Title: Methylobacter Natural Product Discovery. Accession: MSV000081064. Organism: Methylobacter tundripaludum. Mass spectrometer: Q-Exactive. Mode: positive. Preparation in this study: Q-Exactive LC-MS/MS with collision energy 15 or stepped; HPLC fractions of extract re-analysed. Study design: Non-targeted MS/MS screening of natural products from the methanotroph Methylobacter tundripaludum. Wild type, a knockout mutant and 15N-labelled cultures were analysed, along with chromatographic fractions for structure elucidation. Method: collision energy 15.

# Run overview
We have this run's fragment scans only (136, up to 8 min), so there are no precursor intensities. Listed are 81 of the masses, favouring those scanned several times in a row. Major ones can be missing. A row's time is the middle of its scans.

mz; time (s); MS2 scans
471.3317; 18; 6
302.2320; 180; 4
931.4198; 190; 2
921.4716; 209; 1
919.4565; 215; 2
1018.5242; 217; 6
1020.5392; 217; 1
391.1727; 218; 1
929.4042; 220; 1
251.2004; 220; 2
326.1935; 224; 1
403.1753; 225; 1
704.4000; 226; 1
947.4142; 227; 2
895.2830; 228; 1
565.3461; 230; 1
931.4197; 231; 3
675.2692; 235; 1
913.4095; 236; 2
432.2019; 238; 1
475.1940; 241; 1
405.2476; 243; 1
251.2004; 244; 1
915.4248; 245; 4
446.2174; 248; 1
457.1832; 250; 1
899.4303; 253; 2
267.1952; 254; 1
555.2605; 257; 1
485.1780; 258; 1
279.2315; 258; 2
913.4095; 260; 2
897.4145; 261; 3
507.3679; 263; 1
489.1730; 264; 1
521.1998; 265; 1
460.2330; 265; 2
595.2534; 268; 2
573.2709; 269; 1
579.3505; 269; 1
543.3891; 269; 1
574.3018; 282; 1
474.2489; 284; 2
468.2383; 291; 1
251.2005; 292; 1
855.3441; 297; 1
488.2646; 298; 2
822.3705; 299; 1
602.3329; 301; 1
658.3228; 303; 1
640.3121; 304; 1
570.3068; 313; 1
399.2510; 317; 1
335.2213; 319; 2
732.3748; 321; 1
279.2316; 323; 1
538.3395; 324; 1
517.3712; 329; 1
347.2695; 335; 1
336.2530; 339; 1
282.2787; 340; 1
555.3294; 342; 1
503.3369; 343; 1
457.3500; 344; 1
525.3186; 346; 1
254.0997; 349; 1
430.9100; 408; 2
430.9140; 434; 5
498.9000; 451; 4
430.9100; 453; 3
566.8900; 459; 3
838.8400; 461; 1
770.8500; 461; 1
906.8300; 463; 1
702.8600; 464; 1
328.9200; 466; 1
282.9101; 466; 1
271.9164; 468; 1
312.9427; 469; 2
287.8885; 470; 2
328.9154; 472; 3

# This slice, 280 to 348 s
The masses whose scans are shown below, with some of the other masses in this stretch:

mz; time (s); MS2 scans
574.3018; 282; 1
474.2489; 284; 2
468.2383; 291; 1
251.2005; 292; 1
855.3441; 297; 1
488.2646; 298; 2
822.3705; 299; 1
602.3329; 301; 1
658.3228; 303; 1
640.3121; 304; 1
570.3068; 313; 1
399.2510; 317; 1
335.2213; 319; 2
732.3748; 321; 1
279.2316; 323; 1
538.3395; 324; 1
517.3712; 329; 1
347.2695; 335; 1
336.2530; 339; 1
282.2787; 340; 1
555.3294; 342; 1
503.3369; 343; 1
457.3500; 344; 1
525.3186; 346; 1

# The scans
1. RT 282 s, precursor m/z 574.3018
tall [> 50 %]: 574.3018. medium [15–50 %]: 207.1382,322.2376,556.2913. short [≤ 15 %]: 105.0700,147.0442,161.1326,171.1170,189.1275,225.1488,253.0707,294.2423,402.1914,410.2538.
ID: Precursor loses H2O to 556.2913. Formula candidates: C31H44NO9+ 0.87. Under C31H44NO9+: assigned ions: 556.2913 C31H42NO8+, 410.2538 C22H36NO6+, 402.1914 C22H28NO6+, 322.2376 C19H32NO3+, 294.2423 C18H32NO2+, 253.0707 C12H13O6+, 225.1488 C13H21O3+, 207.1382 C13H19O2+, 189.1275 C13H17O+, 171.1170 C13H15+, 161.1326 C12H17+, 147.0442 C9H7O2+, 105.0700 C8H9+. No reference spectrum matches.

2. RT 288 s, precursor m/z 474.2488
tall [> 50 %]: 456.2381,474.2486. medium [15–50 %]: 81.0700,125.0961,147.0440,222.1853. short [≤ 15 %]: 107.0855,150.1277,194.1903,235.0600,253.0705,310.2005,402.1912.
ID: C26H36NO7+; most likely C26H35NO7 as [M+H]+. No structure assigned. Estimated probability 0.73.
Fragment ions:
- 474.2486 C26H36NO7+ precursor
- 456.2381 C26H34NO6+ loss of H2O
- 402.1912 C22H28NO6+ loss of C4H8O
- 310.2005 C17H28NO4+
- 253.0705 C12H13O6+
- 235.0600 C12H11O5+
- 222.1853 C14H24NO+
- 194.1903 C13H24N+
- 150.1277 C10H16N+
- 147.0440 C9H7O2+
- 125.0961 C8H13O+
- 107.0855 C8H11+
- 81.0700 C6H9+

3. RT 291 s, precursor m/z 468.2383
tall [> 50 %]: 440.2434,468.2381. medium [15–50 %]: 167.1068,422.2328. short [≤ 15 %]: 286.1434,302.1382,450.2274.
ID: The ion is C27H34NO6+. Estimated probability 0.99.
Fragment ions:
- 468.2381 C27H34NO6+ precursor
- 450.2274 C27H32NO5+ loss of H2O
- 440.2434 C26H34NO5+ loss of CO
- 422.2328 C26H32NO4+ loss of CH2O2
- 302.1382 C17H20NO4+
- 286.1434 C17H20NO3+
- 167.1068 C10H15O2+

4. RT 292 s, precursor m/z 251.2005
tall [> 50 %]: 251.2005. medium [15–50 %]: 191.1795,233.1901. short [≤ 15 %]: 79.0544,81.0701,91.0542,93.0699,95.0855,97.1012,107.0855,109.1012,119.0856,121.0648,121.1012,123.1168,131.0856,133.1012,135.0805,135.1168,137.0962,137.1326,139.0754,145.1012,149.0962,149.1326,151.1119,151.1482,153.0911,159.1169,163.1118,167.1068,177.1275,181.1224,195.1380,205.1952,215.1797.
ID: A weak lead: FA 16:3, C16H26O2, [M+H]+. Estimated probability 0.57.
Fragment ions:
- 251.2005 C16H27O2+ precursor
- 233.1901 C16H25O+ loss of H2O
- 215.1797 C16H23+ loss of 2 H2O
- 205.1952 C15H25+ loss of CH2O2
- 195.1380 C12H19O2+ loss of C4H8
- 191.1795 C14H23+ loss of C2H4O2
- 181.1224 C11H17O2+ loss of C5H10
- 177.1275 C12H17O+ loss of C4H10O
- 167.1068 C10H15O2+ loss of C6H12
- 163.1118 C11H15O+ loss of C5H12O
- 153.0911 C9H13O2+ loss of C7H14
- 151.1482 C11H19+
- 151.1119 C10H15O+
- 149.1326 C11H17+
- 149.0962 C10H13O+
- 139.0754 C8H11O2+
- 137.1326 C10H17+
- 137.0962 C9H13O+
- 135.1168 C10H15+
- 135.0805 C9H11O+
- 133.1012 C10H13+
- 131.0856 C10H11+
- 123.1168 C9H15+
- 121.1012 C9H13+
- 121.0648 C8H9O+
- 119.0856 C9H11+
- 109.1012 C8H13+
- 107.0855 C8H11+
- 97.1012 C7H13+
- 95.0855 C7H11+
- 93.0699 C7H9+
- 91.0542 C7H7+
- 81.0701 C6H9+
- 79.0544 C6H7+

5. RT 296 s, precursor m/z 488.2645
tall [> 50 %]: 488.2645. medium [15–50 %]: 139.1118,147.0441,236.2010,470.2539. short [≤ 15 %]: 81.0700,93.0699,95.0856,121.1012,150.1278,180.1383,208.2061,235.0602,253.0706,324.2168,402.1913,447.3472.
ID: The ion is C27H38NO7+. Estimated probability 0.98.
Fragment ions:
- 488.2645 C27H38NO7+ precursor
- 470.2539 C27H36NO6+ loss of H2O
- 402.1913 C22H28NO6+ loss of C5H10O
- 324.2168 C18H30NO4+
- 253.0706 C12H13O6+
- 236.2010 C15H26NO+
- 235.0602 C12H11O5+
- 208.2061 C14H26N+
- 180.1383 C11H18NO+
- 150.1278 C10H16N+
- 147.0441 C9H7O2+
- 139.1118 C9H15O+
- 121.1012 C9H13+
- 95.0856 C7H11+
- 93.0699 C7H9+
- 81.0700 C6H9+

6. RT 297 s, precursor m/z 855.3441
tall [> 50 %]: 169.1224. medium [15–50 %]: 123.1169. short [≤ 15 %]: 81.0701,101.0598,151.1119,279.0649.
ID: Small ions: 169.1224 C10H17O2+, 151.1119 C10H15O+, 123.1169 C9H15+, 101.0598 C5H9O2+, 81.0701 C6H9+. No confident formula. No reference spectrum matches.

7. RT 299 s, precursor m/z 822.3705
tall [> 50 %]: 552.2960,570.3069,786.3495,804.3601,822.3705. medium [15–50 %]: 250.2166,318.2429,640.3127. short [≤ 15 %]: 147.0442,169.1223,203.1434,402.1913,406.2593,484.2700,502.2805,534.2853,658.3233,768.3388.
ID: Precursor loses H2O to 804.3601, 2 H2O to 786.3495. No confident formula. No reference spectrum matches.

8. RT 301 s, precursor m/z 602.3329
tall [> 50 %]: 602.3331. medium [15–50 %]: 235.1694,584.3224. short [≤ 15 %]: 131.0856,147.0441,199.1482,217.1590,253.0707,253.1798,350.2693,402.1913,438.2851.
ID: Ion formula probably C33H48NO9+. Estimated probability 0.53.
Fragment ions:
- 602.3331 C33H48NO9+ precursor
- 584.3224 C33H46NO8+ loss of H2O
- 438.2851 C24H40NO6+
- 402.1913 C22H28NO6+
- 350.2693 C21H36NO3+
- 253.1798 C15H25O3+
- 253.0707 C12H13O6+
- 235.1694 C15H23O2+
- 217.1590 C15H21O+
- 199.1482 C15H19+
- 147.0441 C9H7O2+
- 131.0856 C10H11+

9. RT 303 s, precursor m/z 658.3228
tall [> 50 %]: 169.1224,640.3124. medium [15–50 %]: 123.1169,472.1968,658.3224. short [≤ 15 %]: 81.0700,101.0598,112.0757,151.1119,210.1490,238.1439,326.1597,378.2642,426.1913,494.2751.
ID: Precursor loses H2O to 640.3124. Formula candidates: C35H48NO11+ 0.77. Under C35H48NO11+: peaks explained: 640.3124 C35H46NO10+, 494.2751 C26H40NO8+, 472.1968 C25H30NO8+, 426.1913 C24H28NO6+, 378.2642 C22H36NO4+, 326.1597 C16H24NO6+, 238.1439 C13H20NO3+, 210.1490 C12H20NO2+, 169.1224 C10H17O2+, 151.1119 C10H15O+, 123.1169 C9H15+, 112.0757 C6H10NO+, 101.0598 C5H9O2+, 81.0700 C6H9+. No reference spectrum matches.

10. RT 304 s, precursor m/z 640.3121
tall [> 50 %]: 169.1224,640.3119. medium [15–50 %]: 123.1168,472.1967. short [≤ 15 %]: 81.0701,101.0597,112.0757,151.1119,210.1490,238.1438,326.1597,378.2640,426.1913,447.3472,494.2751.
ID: Formula candidates: C35H46NO10+ 0.71. Under C35H46NO10+: fragments: 494.2751 C26H40NO8+, 472.1967 C25H30NO8+, 426.1913 C24H28NO6+, 378.2640 C22H36NO4+, 326.1597 C16H24NO6+, 238.1438 C13H20NO3+, 210.1490 C12H20NO2+, 169.1224 C10H17O2+, 151.1119 C10H15O+, 123.1168 C9H15+, 112.0757 C6H10NO+, 101.0597 C5H9O2+, 81.0701 C6H9+. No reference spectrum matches.

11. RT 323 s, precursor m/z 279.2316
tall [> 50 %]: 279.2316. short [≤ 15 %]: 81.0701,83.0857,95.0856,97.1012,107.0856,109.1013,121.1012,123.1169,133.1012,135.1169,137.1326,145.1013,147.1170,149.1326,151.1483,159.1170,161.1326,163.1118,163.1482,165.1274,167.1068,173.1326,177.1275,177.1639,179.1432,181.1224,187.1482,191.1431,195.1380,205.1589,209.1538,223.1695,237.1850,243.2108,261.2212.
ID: Likely the lipid FA 18:3 (C18H30O2, [M+H]+). Estimated probability 0.82.
Fragment ions:
- 279.2316 C18H31O2+ precursor
- 261.2212 C18H29O+ loss of H2O
- 243.2108 C18H27+ loss of 2 H2O
- 237.1850 C15H25O2+ loss of C3H6
- 223.1695 C14H23O2+ loss of C4H8
- 209.1538 C13H21O2+ loss of C5H10
- 205.1589 C14H21O+ loss of C4H10O
- 195.1380 C12H19O2+ loss of C6H12
- 191.1431 C13H19O+ loss of C5H12O
- 181.1224 C11H17O2+ loss of C7H14
- 179.1432 C12H19O+
- 177.1639 C13H21+
- 177.1275 C12H17O+
- 167.1068 C10H15O2+
- 165.1274 C11H17O+
- 163.1482 C12H19+
- 163.1118 C11H15O+
- 161.1326 C12H17+
- 151.1483 C11H19+
- 149.1326 C11H17+
- 147.1170 C11H15+
- 145.1013 C11H13+
- 137.1326 C10H17+
- 135.1169 C10H15+
- 133.1012 C10H13+
- 123.1169 C9H15+
- 121.1012 C9H13+
- 109.1013 C8H13+
- 107.0856 C8H11+
- 97.1012 C7H13+
- 95.0856 C7H11+
- 83.0857 C6H11+
- 81.0701 C6H9+

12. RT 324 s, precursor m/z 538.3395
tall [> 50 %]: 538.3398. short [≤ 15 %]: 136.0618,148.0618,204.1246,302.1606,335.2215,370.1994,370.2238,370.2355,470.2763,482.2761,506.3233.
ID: Precursor loses C4H8 to 482.2761, C5H8 to 470.2763. Small ions: 136.0618 C5H6N5+. No confident formula. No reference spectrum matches.

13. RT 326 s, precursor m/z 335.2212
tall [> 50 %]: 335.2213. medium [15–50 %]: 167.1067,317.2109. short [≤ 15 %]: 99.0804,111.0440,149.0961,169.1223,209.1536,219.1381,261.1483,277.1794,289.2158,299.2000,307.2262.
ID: C20H31O4+; most likely C20H30O4 as [M+H]+. No structure assigned. Estimated probability 0.78.
Fragment ions:
- 335.2213 C20H31O4+ precursor
- 317.2109 C20H29O3+ loss of H2O
- 307.2262 C19H31O3+ loss of CO
- 299.2000 C20H27O2+ loss of 2 H2O
- 289.2158 C19H29O2+ loss of CH2O2
- 277.1794 C17H25O3+ loss of C3H6O
- 261.1483 C16H21O3+ loss of C4H10O
- 219.1381 C14H19O2+
- 209.1536 C13H21O2+
- 169.1223 C10H17O2+
- 167.1067 C10H15O2+
- 149.0961 C10H13O+
- 111.0440 C6H7O2+
- 99.0804 C6H11O+

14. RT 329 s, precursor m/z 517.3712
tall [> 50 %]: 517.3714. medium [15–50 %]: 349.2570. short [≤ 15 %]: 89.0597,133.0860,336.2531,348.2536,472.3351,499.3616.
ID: Tentatively Dodecylheptaglycol, CCCCCCCCCCCCOCCOCCOCCOCCOCCOCCOCCO or a related isomer (C26H54O8, [M+Na]+). Estimated probability 0.53. Class: Organooxygen compounds. This ion alone may not settle the call.
Fragment ions:
- 517.3714 C26H54NaO8+ precursor
- 499.3616 C26H52NaO7+ loss of H2O
- 349.2570 C18H37O6+
- 133.0860 C6H13O3+
- 89.0597 C4H9O2+

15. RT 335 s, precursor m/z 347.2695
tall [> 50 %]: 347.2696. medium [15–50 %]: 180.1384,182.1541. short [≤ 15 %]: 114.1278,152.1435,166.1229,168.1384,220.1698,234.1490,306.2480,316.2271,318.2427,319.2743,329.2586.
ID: C21H35N2O2+; most likely C21H34N2O2 as [M+H]+. No structure assigned. Estimated probability 0.78.
Fragment ions:
- 347.2696 C21H35N2O2+ precursor
- 329.2586 C21H33N2O+ loss of H2O
- 319.2743 C20H35N2O+ loss of CO
- 318.2427 C20H32NO2+ loss of CH3N
- 316.2271 C20H30NO2+ loss of CH5N
- 234.1490 C14H20NO2+
- 220.1698 C14H22NO+
- 182.1541 C11H20NO+
- 180.1384 C11H18NO+
- 168.1384 C10H18NO+
- 166.1229 C10H16NO+
- 152.1435 C10H18N+
- 114.1278 C7H16N+

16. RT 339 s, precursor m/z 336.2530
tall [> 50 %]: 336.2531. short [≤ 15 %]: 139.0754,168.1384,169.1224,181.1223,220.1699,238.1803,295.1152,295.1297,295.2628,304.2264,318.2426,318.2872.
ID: The ion is C20H34NO3+. Estimated probability 0.99.
Fragment ions:
- 336.2531 C20H34NO3+ precursor
- 318.2426 C20H32NO2+ loss of H2O
- 304.2264 C19H30NO2+ loss of CH4O
- 238.1803 C14H24NO2+ loss of C6H10O
- 220.1699 C14H22NO+
- 181.1223 C11H17O2+
- 169.1224 C10H17O2+
- 168.1384 C10H18NO+
- 139.0754 C8H11O2+

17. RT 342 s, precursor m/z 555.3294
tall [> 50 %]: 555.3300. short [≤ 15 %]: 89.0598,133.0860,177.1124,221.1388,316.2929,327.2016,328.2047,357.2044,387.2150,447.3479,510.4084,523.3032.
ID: Precursor loses CH4O to 523.3032. Small ions: 133.0860 C6H13O3+, 89.0598 C4H9O2+. Commonly read as 133.0860 (polyethylene glycol unit), 89.0598 (polyethylene glycol unit), though other structures fit. No confident formula. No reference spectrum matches.

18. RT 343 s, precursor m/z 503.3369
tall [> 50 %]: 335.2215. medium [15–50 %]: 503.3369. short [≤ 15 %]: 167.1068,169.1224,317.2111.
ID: C30H47O6+; most likely C30H46O6 as [M+H]+. No structure assigned. Estimated probability 0.80.
Fragment ions:
- 503.3369 C30H47O6+ precursor
- 335.2215 C20H31O4+
- 317.2111 C20H29O3+
- 169.1224 C10H17O2+
- 167.1068 C10H15O2+

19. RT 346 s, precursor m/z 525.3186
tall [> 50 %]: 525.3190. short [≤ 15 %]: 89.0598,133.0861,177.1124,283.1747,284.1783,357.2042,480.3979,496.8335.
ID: Elutes with scan 18, and the two masses fit one molecule, C30H46O6, as [M+H]+ there and [M+Na]+ here. That would make the ion C30H46NaO6+.

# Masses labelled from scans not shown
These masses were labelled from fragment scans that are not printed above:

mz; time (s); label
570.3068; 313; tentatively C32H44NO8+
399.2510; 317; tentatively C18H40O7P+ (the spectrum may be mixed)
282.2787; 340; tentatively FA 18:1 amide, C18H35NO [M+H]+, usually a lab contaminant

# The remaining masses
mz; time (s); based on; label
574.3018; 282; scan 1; no label
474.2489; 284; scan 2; probably C26H35NO7 [M+H]+
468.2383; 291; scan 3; C27H34NO6+
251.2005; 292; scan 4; tentatively FA 16:3, C16H26O2 [M+H]+
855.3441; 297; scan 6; no label
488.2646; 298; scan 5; C27H38NO7+
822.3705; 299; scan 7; no label
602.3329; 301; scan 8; tentatively C33H48NO9+
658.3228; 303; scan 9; no label
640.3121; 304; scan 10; no label
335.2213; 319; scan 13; probably C20H30O4 [M+H]+
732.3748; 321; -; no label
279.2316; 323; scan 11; likely FA 18:3, C18H30O2 [M+H]+
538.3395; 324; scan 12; no label
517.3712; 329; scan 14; tentatively Dodecylheptaglycol or an isomer, C26H54O8 [M+Na]+, usually a lab contaminant
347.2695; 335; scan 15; probably C21H34N2O2 [M+H]+
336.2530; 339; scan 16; C20H34NO3+
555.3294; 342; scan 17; no label
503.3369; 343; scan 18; probably C30H46O6 [M+H]+
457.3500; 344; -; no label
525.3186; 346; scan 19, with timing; probably [M+Na]+ of the molecule that gives 503.3369 (C30H46O6)

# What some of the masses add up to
- At 343 s, 2 masses probably come from one molecule, C30H46O6: 503.3369 [M+H]+ and 525.3186 [M+Na]+.